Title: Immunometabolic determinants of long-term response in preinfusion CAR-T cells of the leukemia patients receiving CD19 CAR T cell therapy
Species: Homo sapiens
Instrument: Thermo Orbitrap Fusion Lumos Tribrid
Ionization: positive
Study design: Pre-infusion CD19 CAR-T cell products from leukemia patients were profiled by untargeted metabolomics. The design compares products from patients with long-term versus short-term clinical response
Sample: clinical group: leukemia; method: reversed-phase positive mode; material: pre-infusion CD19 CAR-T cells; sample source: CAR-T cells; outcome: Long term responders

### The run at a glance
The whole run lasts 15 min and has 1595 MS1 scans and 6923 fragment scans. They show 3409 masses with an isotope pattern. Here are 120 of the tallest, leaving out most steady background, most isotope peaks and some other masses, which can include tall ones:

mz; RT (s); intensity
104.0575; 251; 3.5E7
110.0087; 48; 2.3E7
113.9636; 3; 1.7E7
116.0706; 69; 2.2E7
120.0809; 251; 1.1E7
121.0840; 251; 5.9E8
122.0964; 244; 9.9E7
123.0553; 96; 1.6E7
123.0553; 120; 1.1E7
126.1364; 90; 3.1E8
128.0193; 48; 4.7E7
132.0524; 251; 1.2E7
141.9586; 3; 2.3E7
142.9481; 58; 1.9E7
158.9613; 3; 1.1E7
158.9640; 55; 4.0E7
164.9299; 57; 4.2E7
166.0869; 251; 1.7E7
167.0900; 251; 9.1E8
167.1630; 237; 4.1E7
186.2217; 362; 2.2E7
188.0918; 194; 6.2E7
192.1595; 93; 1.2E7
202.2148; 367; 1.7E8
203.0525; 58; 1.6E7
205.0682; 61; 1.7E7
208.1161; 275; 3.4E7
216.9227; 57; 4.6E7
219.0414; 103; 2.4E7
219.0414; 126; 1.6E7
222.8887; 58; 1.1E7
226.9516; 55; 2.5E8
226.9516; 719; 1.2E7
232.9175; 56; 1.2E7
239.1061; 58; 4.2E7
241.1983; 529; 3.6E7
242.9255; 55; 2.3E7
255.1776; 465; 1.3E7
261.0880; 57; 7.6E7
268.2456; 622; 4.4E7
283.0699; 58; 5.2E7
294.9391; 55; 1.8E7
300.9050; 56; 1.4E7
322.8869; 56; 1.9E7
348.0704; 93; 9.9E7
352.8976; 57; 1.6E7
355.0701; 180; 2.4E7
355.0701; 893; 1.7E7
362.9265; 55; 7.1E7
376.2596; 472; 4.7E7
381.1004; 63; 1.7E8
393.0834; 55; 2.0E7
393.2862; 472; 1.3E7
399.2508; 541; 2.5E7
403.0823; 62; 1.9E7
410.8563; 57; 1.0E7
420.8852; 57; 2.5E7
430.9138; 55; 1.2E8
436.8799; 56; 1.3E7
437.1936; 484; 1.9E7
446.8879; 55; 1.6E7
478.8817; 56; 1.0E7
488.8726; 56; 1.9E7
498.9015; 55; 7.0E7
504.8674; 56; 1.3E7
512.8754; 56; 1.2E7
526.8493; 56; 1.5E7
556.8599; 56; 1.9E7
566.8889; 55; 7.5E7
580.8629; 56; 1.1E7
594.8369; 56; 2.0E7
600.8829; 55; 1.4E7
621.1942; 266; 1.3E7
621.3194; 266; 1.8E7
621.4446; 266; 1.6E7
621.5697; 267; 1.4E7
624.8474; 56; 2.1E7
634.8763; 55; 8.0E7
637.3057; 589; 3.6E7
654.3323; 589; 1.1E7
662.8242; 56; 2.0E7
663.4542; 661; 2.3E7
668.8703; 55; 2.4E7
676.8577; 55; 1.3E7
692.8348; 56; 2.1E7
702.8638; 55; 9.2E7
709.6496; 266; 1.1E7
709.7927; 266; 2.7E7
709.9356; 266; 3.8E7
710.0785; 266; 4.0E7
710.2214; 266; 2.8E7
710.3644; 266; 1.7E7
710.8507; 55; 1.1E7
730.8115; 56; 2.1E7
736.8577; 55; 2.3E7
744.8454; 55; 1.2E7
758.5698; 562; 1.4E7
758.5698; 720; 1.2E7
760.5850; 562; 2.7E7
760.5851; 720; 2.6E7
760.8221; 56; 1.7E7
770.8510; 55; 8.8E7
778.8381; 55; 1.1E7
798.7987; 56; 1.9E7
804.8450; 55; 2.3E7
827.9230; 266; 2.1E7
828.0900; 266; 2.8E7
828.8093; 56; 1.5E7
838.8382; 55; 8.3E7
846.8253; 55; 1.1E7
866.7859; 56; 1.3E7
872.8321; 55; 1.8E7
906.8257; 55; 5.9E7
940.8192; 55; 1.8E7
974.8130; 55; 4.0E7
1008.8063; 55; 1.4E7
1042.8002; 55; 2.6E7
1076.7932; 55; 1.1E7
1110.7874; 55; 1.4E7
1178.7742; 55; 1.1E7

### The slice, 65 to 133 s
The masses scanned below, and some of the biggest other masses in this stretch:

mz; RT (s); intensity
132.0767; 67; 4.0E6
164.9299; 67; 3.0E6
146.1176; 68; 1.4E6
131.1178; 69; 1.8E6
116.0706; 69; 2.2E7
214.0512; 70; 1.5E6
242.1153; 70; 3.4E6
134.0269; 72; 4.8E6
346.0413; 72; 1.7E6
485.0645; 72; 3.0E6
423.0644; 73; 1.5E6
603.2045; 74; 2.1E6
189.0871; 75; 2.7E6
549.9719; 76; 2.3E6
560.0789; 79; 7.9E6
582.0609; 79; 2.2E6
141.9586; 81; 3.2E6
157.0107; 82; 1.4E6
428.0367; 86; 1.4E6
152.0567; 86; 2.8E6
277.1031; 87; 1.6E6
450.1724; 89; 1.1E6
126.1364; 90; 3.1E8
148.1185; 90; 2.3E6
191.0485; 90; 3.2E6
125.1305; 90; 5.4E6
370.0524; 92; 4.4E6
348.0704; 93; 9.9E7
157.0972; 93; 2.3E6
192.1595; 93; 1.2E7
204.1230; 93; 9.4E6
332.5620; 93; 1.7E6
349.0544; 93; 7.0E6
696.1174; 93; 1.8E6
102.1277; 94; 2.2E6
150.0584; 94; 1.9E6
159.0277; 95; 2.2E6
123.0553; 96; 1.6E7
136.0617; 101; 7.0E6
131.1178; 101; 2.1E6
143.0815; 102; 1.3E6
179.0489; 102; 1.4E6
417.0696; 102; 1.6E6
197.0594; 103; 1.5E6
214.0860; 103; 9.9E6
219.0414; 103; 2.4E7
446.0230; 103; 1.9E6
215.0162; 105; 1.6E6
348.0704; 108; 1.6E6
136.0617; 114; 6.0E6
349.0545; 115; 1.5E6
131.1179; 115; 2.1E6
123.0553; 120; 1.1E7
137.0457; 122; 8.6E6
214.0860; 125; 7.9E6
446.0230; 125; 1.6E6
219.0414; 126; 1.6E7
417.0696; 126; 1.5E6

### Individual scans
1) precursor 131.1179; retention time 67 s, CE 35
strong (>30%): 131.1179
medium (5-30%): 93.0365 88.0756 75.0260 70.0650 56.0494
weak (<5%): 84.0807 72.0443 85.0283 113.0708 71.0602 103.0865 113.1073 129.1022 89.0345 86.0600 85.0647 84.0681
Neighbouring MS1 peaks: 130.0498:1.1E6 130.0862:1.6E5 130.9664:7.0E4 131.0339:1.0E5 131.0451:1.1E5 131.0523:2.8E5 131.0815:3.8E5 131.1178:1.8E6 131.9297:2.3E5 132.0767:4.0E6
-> Composition C6H15N2O+; not identified further. Possibly formed in the source.
Peak formulas, by exact mass: m/z 56.0494 C3H6N+ loss of C3H9NO | m/z 70.0650 C4H8N+ loss of C2H7NO | m/z 71.0602 C3H7N2+ loss of C3H8O | m/z 72.0443 C3H6NO+ loss of C3H9N | m/z 84.0807 C5H10N+ loss of CH5NO | m/z 85.0647 C5H9O+ loss of CH6N2 | m/z 86.0600 C4H8NO+ loss of C2H7N | m/z 88.0756 C4H10NO+ loss of C2H5N | m/z 103.0865 C4H11N2O+ loss of C2H4 | m/z 113.1073 C6H13N2+ loss of H2O | m/z 131.1179 C6H15N2O+ precursor

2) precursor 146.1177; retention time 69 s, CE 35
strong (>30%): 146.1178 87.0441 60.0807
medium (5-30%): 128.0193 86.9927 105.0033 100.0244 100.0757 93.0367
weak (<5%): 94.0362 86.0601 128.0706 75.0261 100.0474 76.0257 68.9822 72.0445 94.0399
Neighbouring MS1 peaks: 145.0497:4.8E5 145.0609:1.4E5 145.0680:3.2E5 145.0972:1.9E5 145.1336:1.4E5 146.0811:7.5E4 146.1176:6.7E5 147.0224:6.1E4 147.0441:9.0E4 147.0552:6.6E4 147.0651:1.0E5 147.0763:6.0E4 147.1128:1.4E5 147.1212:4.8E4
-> Best ion formula, uncertain: C7H16NO2+. The call may need more than this one scan.
Structure candidates for C7H16NO2 [M]+, most likely first: 26% Acetylcholine, CC(=O)OCC[N+](C)(C)C | 74% something else
Peak formulas, by exact mass: m/z 60.0807 C3H10N+ loss of C4H6O2 | m/z 86.0601 C4H8NO+ loss of C3H8O | m/z 87.0441 C4H7O2+ loss of C3H9N | m/z 100.0757 C5H10NO+ loss of C2H6O | m/z 146.1178 C7H16NO2+ precursor

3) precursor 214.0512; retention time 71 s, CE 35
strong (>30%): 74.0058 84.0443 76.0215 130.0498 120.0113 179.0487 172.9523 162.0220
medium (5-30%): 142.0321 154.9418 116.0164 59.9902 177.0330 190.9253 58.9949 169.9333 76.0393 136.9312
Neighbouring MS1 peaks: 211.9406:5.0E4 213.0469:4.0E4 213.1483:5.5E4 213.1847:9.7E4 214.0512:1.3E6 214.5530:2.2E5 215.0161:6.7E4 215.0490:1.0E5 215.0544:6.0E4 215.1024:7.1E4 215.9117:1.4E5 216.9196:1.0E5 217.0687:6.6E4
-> Small ions: 130.0498 C5H8NO3+, 84.0443 C4H6NO+, 76.0393 C2H6NO2+. Commonly read as 84.0443 (glutamate or glutamine fragment), though other structures fit.

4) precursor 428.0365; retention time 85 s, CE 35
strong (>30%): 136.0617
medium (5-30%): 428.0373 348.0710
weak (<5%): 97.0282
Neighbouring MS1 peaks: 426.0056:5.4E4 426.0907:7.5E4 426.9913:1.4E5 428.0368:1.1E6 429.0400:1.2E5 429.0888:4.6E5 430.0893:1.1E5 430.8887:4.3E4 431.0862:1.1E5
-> Likely Adenosine 5'-diphosphate, Nc1ncnc2c1ncn2C1OC(COP(=O)(O)OP(=O)(O)O)C(O)C1O or a close isomer (C10H15N5O10P2, [M+H]+).
Structure candidates for C10H15N5O10P2 [M+H]+, most likely first: 35% Adenosine 5'-diphosphate, Nc1ncnc2c1ncn2C1OC(COP(=O)(O)OP(=O)(O)O)C(O)C1O | 5% Adenosine 3',5'-diphosphate, Nc1ncnc2c1ncn2C1OC(COP(=O)(O)O)C(OP(=O)(O)O)C1O | 60% something else
Peak formulas, by exact mass: m/z 136.0617 C5H6N5+ | m/z 348.0710 C10H15N5O7P+ loss of HPO3 | m/z 428.0373 C10H16N5O10P2+ precursor

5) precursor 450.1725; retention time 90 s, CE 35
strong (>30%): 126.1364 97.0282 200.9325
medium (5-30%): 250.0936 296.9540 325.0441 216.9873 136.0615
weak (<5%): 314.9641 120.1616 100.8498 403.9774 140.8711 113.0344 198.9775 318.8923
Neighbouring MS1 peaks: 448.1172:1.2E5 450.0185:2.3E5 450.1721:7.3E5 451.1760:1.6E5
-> Small ions: 136.0615 C5H6N5+, 97.0282 C5H5O2+.

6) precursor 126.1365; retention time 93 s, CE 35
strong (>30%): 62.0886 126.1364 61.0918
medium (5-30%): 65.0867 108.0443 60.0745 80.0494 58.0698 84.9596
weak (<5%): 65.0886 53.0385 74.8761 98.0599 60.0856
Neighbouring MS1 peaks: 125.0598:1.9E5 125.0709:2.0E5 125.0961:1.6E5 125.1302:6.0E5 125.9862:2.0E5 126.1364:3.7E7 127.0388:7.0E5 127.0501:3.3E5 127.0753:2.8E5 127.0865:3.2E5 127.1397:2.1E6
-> No confident match or formula.

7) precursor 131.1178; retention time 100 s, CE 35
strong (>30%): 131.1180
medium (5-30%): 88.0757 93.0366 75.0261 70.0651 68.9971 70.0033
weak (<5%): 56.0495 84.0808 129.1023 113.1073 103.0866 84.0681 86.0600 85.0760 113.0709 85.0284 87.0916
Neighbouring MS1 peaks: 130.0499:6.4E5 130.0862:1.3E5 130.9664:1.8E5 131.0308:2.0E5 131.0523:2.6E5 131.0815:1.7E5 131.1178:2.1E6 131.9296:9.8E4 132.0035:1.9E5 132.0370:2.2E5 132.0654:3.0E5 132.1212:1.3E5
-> Composition C6H15N2O+; not identified further. Possibly formed in the source.
Peak formulas, by exact mass: m/z 56.0495 C3H6N+ loss of C3H9NO | m/z 70.0651 C4H8N+ loss of C2H7NO | m/z 84.0808 C5H10N+ loss of CH5NO | m/z 85.0760 C4H9N2+ loss of C2H6O | m/z 86.0600 C4H8NO+ loss of C2H7N | m/z 87.0916 C4H11N2+ loss of C2H4O | m/z 88.0757 C4H10NO+ loss of C2H5N | m/z 103.0866 C4H11N2O+ loss of C2H4 | m/z 113.1073 C6H13N2+ loss of H2O | m/z 131.1180 C6H15N2O+ precursor

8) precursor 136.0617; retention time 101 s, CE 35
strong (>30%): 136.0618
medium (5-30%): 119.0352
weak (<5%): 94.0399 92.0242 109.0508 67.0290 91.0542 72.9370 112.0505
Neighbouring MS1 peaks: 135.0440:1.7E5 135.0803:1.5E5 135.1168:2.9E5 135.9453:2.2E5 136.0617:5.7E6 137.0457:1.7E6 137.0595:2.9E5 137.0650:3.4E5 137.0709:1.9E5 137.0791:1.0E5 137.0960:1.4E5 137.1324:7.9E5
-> C5H5N5, seen as [M+H]+. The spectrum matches Adenine, Nc1ncnc2[nH]cnc12 (MSI level 2).
Peak formulas, by exact mass: m/z 67.0290 C3H3N2+ loss of C2H3N3 | m/z 92.0242 C4H2N3+ loss of CH4N2 | m/z 94.0399 C4H4N3+ loss of CH2N2 | m/z 109.0508 C4H5N4+ loss of HCN | m/z 119.0352 C5H3N4+ loss of NH3 | m/z 136.0618 C5H6N5+ precursor

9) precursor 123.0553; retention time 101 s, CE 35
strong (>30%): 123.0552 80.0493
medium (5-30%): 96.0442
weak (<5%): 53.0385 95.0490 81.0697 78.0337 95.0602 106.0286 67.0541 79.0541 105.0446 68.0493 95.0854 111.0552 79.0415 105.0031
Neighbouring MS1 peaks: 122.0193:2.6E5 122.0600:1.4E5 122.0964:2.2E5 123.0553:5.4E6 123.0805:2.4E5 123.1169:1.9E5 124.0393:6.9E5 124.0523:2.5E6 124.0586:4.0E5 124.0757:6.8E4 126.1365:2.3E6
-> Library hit: Nicotinamide; C6H6N2O; [M+H]+; NC(=O)c1cccnc1. Alternative with the same formula: Isonicotinamide (NC(=O)c1ccncc1).
Peak formulas, by exact mass: m/z 53.0385 C4H5+ loss of C2H2N2O | m/z 68.0493 C4H6N+ loss of C2HNO | m/z 78.0337 C5H4N+ loss of CH3NO | m/z 80.0493 C5H6N+ loss of HNCO | m/z 96.0442 C5H6NO+ loss of HCN | m/z 105.0446 C6H5N2+ loss of H2O | m/z 106.0286 C6H4NO+ loss of NH3 | m/z 123.0552 C6H7N2O+ precursor

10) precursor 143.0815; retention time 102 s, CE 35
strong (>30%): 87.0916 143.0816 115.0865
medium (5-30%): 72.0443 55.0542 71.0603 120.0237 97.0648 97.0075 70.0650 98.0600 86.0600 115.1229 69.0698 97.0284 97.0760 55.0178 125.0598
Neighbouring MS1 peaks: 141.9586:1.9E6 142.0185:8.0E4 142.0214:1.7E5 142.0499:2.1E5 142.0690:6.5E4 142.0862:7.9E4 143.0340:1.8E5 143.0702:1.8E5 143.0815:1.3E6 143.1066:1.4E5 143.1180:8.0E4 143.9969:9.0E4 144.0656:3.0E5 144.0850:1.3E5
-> Composition C6H11N2O2+; not identified further.
Peak formulas, by exact mass: m/z 55.0178 C3H3O+ loss of C3H8N2O | m/z 55.0542 C4H7+ loss of C2H4N2O2 | m/z 69.0698 C5H9+ loss of CH2N2O2 | m/z 70.0650 C4H8N+ loss of C2H3NO2 | m/z 71.0603 C3H7N2+ loss of C3H4O2 | m/z 72.0443 C3H6NO+ loss of C3H5NO | m/z 86.0600 C4H8NO+ loss of C2H3NO | m/z 87.0916 C4H11N2+ loss of C2O2 | m/z 97.0284 C5H5O2+ loss of CH6N2 | m/z 97.0760 C5H9N2+ loss of CH2O2 | m/z 98.0600 C5H8NO+ loss of CH3NO | m/z 115.0865 C5H11N2O+ loss of CO | m/z 143.0816 C6H11N2O2+ precursor

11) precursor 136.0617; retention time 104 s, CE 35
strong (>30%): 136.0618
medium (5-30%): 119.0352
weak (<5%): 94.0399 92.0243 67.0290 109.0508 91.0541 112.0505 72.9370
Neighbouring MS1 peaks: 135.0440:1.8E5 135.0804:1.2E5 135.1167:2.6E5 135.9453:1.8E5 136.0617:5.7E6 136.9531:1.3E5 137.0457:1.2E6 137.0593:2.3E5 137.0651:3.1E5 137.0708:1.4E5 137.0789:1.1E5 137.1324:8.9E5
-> Adenine, C5H5N5, [M+H]+, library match (level 2). SMILES Nc1ncnc2[nH]cnc12.
Peak formulas, by exact mass: m/z 67.0290 C3H3N2+ loss of C2H3N3 | m/z 92.0243 C4H2N3+ loss of CH4N2 | m/z 94.0399 C4H4N3+ loss of CH2N2 | m/z 109.0508 C4H5N4+ loss of HCN | m/z 119.0352 C5H3N4+ loss of NH3 | m/z 136.0618 C5H6N5+ precursor

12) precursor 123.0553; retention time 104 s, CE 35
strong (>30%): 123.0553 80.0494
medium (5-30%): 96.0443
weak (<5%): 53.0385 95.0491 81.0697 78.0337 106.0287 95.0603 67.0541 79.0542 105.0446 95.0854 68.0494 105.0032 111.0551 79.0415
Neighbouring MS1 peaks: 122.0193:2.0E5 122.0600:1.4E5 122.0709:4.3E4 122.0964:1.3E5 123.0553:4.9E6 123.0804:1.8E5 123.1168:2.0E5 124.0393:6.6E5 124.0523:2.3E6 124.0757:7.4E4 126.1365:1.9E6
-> [M+H]+, C6H6N2O, NC(=O)c1cccnc1, Nicotinamide [level 2] Ambiguous: Isonicotinamide (NC(=O)c1ccncc1) fits too.
Peak formulas, by exact mass: m/z 53.0385 C4H5+ loss of C2H2N2O | m/z 68.0494 C4H6N+ loss of C2HNO | m/z 78.0337 C5H4N+ loss of CH3NO | m/z 80.0494 C5H6N+ loss of HNCO | m/z 96.0443 C5H6NO+ loss of HCN | m/z 105.0446 C6H5N2+ loss of H2O | m/z 106.0287 C6H4NO+ loss of NH3 | m/z 123.0553 C6H7N2O+ precursor

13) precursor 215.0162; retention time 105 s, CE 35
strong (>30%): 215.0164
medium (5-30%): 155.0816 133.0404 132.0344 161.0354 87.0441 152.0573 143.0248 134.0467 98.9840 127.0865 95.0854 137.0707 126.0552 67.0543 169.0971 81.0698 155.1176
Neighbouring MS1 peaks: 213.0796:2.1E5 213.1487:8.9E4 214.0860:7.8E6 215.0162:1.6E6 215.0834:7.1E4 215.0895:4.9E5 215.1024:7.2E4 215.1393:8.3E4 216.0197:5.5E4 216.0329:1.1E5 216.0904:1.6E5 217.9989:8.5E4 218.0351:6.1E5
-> Small ions: 87.0441 C4H7O2+.

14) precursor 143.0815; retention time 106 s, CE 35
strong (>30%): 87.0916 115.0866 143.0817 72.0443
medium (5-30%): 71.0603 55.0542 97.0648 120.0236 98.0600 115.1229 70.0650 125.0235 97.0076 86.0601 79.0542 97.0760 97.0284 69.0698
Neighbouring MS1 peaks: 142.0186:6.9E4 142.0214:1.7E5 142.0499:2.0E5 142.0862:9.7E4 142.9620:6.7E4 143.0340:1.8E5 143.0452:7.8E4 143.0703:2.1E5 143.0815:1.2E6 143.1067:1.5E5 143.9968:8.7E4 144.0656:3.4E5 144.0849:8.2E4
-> Composition C6H11N2O2+; not identified further.
Peak formulas, by exact mass: m/z 55.0542 C4H7+ loss of C2H4N2O2 | m/z 69.0698 C5H9+ loss of CH2N2O2 | m/z 70.0650 C4H8N+ loss of C2H3NO2 | m/z 71.0603 C3H7N2+ loss of C3H4O2 | m/z 72.0443 C3H6NO+ loss of C3H5NO | m/z 86.0601 C4H8NO+ loss of C2H3NO | m/z 87.0916 C4H11N2+ loss of C2O2 | m/z 97.0284 C5H5O2+ loss of CH6N2 | m/z 97.0760 C5H9N2+ loss of CH2O2 | m/z 98.0600 C5H8NO+ loss of CH3NO | m/z 115.0866 C5H11N2O+ loss of CO | m/z 143.0817 C6H11N2O2+ precursor

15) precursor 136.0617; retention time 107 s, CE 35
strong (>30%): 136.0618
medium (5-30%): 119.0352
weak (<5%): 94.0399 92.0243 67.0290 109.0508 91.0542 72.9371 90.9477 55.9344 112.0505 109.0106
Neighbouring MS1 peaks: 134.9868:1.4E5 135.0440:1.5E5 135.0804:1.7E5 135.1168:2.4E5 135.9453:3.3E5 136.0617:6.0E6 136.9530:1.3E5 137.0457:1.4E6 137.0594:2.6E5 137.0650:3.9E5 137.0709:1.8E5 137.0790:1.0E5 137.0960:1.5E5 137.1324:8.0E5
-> [M+H]+ of Adenine (C5H5N5); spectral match. Nc1ncnc2[nH]cnc12.
Peak formulas, by exact mass: m/z 67.0290 C3H3N2+ loss of C2H3N3 | m/z 92.0243 C4H2N3+ loss of CH4N2 | m/z 94.0399 C4H4N3+ loss of CH2N2 | m/z 109.0508 C4H5N4+ loss of HCN | m/z 119.0352 C5H3N4+ loss of NH3 | m/z 136.0618 C5H6N5+ precursor

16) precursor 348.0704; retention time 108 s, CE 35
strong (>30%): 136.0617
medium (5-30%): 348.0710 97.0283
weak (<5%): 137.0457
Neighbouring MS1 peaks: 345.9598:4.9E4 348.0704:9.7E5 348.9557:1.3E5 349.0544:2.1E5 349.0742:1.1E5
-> Composition C10H15N5O7P+; not identified further.
Structure candidates for C10H14N5O7P [M+H]+, most likely first: 38% adenosine 5'-monophosphate, Nc1ncnc2c1ncn2C1OC(COP(=O)(O)O)C(O)C1O | 14% 2'-Adenylic acid, Nc1ncnc2c1ncn2C1OC(CO)C(O)C1OP(=O)(O)O | 4% 3'-AMP, Nc1ncnc2c1ncn2C1OC(CO)C(OP(=O)(O)O)C1O | 3% Alpha-adenosine monophosphate, Nc1ncnc2ncn(C3OC(COP(=O)(O)O)C(O)C3O)c12 | 41% something else
Peak formulas, by exact mass: m/z 97.0283 C5H5O2+ | m/z 136.0617 C5H6N5+ | m/z 348.0710 C10H15N5O7P+ precursor

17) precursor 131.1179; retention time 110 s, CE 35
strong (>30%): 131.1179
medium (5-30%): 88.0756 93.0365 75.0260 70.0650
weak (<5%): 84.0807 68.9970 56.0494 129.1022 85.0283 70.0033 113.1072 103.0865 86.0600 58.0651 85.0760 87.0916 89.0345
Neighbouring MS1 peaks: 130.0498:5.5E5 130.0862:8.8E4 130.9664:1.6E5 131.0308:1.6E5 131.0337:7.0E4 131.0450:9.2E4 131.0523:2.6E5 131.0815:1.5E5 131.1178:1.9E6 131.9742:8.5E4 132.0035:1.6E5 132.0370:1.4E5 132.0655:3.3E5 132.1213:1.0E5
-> Composition C6H15N2O+; not identified further. Possibly formed in the source.
Peak formulas, by exact mass: m/z 56.0494 C3H6N+ loss of C3H9NO | m/z 58.0651 C3H8N+ loss of C3H7NO | m/z 70.0650 C4H8N+ loss of C2H7NO | m/z 84.0807 C5H10N+ loss of CH5NO | m/z 85.0760 C4H9N2+ loss of C2H6O | m/z 86.0600 C4H8NO+ loss of C2H7N | m/z 87.0916 C4H11N2+ loss of C2H4O | m/z 88.0756 C4H10NO+ loss of C2H5N | m/z 103.0865 C4H11N2O+ loss of C2H4 | m/z 113.1072 C6H13N2+ loss of H2O | m/z 131.1179 C6H15N2O+ precursor

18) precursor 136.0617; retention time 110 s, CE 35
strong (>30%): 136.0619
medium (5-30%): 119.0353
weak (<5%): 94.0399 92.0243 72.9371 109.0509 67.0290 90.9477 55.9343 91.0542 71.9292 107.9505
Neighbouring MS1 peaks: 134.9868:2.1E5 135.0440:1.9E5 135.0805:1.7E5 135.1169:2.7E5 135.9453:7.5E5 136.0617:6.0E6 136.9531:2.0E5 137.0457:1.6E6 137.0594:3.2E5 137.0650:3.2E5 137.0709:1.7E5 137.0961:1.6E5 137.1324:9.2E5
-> [M+H]+ of Adenine (C5H5N5); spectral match. Nc1ncnc2[nH]cnc12.
Peak formulas, by exact mass: m/z 67.0290 C3H3N2+ loss of C2H3N3 | m/z 92.0243 C4H2N3+ loss of CH4N2 | m/z 94.0399 C4H4N3+ loss of CH2N2 | m/z 109.0509 C4H5N4+ loss of HCN | m/z 119.0353 C5H3N4+ loss of NH3 | m/z 136.0619 C5H6N5+ precursor

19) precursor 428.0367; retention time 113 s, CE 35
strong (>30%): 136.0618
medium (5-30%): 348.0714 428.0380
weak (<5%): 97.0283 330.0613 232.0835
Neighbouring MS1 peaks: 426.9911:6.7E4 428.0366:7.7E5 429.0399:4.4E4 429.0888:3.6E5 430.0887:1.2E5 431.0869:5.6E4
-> Putatively Adenosine 5'-diphosphate (C10H15N5O10P2, [M+H]+): Nc1ncnc2c1ncn2C1OC(COP(=O)(O)OP(=O)(O)O)C(O)C1O The isomer Adenosine 3',5'-diphosphate (Nc1ncnc2c1ncn2C1OC(COP(=O)(O)O)C(OP(=O)(O)O)C1O) fits about as well.
Peak formulas, by exact mass: m/z 97.0283 C5H5O2+ | m/z 136.0618 C5H6N5+ | m/z 428.0380 C10H16N5O10P2+ precursor

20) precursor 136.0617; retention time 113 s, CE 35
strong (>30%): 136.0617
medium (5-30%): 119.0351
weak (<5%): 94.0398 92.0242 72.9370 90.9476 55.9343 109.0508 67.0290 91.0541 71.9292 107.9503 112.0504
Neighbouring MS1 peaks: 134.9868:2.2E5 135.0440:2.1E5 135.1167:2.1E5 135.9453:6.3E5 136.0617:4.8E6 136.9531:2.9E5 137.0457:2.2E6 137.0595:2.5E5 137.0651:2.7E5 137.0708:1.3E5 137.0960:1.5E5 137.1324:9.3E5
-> Level 2: Adenine | C5H5N5 | [M+H]+ | Nc1ncnc2[nH]cnc12.
Peak formulas, by exact mass: m/z 67.0290 C3H3N2+ loss of C2H3N3 | m/z 92.0242 C4H2N3+ loss of CH4N2 | m/z 94.0398 C4H4N3+ loss of CH2N2 | m/z 109.0508 C4H5N4+ loss of HCN | m/z 119.0351 C5H3N4+ loss of NH3 | m/z 136.0617 C5H6N5+ precursor

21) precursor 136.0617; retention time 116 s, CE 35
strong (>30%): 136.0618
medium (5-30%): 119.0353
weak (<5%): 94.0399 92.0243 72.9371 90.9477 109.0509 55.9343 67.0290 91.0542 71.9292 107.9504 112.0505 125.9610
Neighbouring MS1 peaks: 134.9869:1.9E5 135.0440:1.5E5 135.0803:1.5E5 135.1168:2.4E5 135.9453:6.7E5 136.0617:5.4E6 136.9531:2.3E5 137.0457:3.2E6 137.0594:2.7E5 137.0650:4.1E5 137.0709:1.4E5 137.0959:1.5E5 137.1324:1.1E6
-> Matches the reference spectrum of Adenine. Formula C5H5N5, ion [M+H]+, structure Nc1ncnc2[nH]cnc12.
Peak formulas, by exact mass: m/z 67.0290 C3H3N2+ loss of C2H3N3 | m/z 92.0243 C4H2N3+ loss of CH4N2 | m/z 94.0399 C4H4N3+ loss of CH2N2 | m/z 109.0509 C4H5N4+ loss of HCN | m/z 119.0353 C5H3N4+ loss of NH3 | m/z 136.0618 C5H6N5+ precursor

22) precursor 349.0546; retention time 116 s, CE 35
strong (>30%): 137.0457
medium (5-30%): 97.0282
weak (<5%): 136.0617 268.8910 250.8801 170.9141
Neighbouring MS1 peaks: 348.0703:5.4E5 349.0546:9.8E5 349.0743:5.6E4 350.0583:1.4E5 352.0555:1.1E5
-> [M+H]+ of C10H13N4O8P, probably Inosine-5'-monophosphate, O=c1nc[nH]c2c1ncn2C1OC(COP(=O)(O)O)C(O)C1O.
Structure candidates for C10H13N4O8P [M+H]+, most likely first: 88% Inosine-5'-monophosphate, O=c1nc[nH]c2c1ncn2C1OC(COP(=O)(O)O)C(O)C1O | 12% something else
Peak formulas, by exact mass: m/z 97.0282 C5H5O2+ | m/z 137.0457 C5H5N4O+ (piece *n1cnc2c(=O)nc[nH]c21)

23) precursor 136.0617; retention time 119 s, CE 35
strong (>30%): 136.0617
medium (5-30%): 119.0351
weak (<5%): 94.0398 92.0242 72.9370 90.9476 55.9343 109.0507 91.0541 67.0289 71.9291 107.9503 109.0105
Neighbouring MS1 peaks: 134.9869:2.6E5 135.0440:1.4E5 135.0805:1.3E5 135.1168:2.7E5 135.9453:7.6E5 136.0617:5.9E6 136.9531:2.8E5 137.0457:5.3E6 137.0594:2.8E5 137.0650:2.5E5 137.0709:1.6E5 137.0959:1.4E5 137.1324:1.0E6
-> Putatively Adenine (C5H5N5, [M+H]+): Nc1ncnc2[nH]cnc12.
Peak formulas, by exact mass: m/z 67.0289 C3H3N2+ loss of C2H3N3 | m/z 92.0242 C4H2N3+ loss of CH4N2 | m/z 94.0398 C4H4N3+ loss of CH2N2 | m/z 109.0507 C4H5N4+ loss of HCN | m/z 119.0351 C5H3N4+ loss of NH3 | m/z 136.0617 C5H6N5+ precursor

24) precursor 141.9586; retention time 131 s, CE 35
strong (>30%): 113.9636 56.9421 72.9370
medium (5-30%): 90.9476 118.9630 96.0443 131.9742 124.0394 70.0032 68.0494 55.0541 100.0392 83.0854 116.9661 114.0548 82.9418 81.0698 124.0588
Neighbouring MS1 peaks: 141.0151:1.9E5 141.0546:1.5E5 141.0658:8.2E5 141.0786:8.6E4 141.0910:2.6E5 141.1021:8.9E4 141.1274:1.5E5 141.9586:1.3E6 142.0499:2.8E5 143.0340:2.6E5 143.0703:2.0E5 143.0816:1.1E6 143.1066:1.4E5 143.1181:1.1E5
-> Likely iron adduct ion: FeC3H4NO2+.

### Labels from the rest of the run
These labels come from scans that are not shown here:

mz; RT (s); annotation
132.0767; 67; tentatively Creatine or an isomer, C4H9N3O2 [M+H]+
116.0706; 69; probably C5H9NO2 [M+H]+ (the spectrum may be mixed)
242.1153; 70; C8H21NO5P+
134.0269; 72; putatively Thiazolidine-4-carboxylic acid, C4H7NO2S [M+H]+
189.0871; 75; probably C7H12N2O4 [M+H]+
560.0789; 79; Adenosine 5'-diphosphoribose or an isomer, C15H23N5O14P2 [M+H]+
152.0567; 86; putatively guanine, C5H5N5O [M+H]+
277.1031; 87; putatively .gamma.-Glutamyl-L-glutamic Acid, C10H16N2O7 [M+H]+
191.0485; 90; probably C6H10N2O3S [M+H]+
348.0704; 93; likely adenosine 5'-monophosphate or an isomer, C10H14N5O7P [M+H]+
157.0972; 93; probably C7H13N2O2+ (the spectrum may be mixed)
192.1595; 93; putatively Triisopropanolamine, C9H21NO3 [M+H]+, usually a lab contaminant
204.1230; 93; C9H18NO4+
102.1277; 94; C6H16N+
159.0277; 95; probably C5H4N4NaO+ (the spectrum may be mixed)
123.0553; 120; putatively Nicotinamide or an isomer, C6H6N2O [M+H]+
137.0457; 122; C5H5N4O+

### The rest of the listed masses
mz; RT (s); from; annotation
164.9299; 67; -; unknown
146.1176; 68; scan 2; tentatively C7H16NO2+
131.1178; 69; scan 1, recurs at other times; C6H15N2O+ (perhaps background, or a peak's tail)
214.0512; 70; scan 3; unknown
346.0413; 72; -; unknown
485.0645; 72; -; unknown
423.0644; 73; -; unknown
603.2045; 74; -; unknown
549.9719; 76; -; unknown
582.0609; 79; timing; probably [M+Na]+ of the molecule that gives 560.0789 (Adenosine 5'-diphosphoribose or an isomer)
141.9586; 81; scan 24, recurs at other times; probably an iron adduct ion (perhaps background, or a peak's tail)
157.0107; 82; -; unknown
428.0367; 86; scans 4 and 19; likely Adenosine 5'-diphosphate or an isomer, C10H15N5O10P2 [M+H]+
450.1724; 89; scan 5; unknown
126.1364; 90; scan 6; unknown
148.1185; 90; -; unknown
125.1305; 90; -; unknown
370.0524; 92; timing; probably [M+Na]+ of the molecule that gives 348.0704 (likely adenosine 5'-monophosphate or an isomer)
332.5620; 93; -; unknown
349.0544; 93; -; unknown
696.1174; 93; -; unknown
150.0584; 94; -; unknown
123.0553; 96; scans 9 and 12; putatively Nicotinamide or an isomer, C6H6N2O [M+H]+
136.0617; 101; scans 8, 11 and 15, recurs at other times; putatively Adenine, C5H5N5 [M+H]+ (perhaps background, or a peak's tail)
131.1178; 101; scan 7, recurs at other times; C6H15N2O+ (perhaps background, or a peak's tail)
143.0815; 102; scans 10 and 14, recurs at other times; C6H11N2O2+ (perhaps background, or a peak's tail)
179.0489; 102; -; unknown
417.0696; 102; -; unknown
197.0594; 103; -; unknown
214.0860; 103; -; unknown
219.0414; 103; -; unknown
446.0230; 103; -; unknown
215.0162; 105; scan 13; unknown
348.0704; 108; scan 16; C10H15N5O7P+
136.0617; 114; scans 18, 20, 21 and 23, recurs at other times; putatively Adenine, C5H5N5 [M+H]+ (perhaps background, or a peak's tail)
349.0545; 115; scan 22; likely Inosine-5'-monophosphate, C10H13N4O8P [M+H]+
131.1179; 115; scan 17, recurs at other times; C6H15N2O+ (perhaps background, or a peak's tail)
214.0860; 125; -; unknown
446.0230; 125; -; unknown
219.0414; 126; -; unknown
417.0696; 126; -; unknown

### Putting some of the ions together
- At 79 s, 2 masses probably come from one molecule, Adenosine 5'-diphosphoribose or an isomer (C15H23N5O14P2): 560.0789 [M+H]+ and 582.0609 [M+Na]+.
- At 93 s, 2 masses probably come from one molecule, likely adenosine 5'-monophosphate or an isomer (C10H14N5O7P): 348.0704 [M+H]+ and 370.0524 [M+Na]+.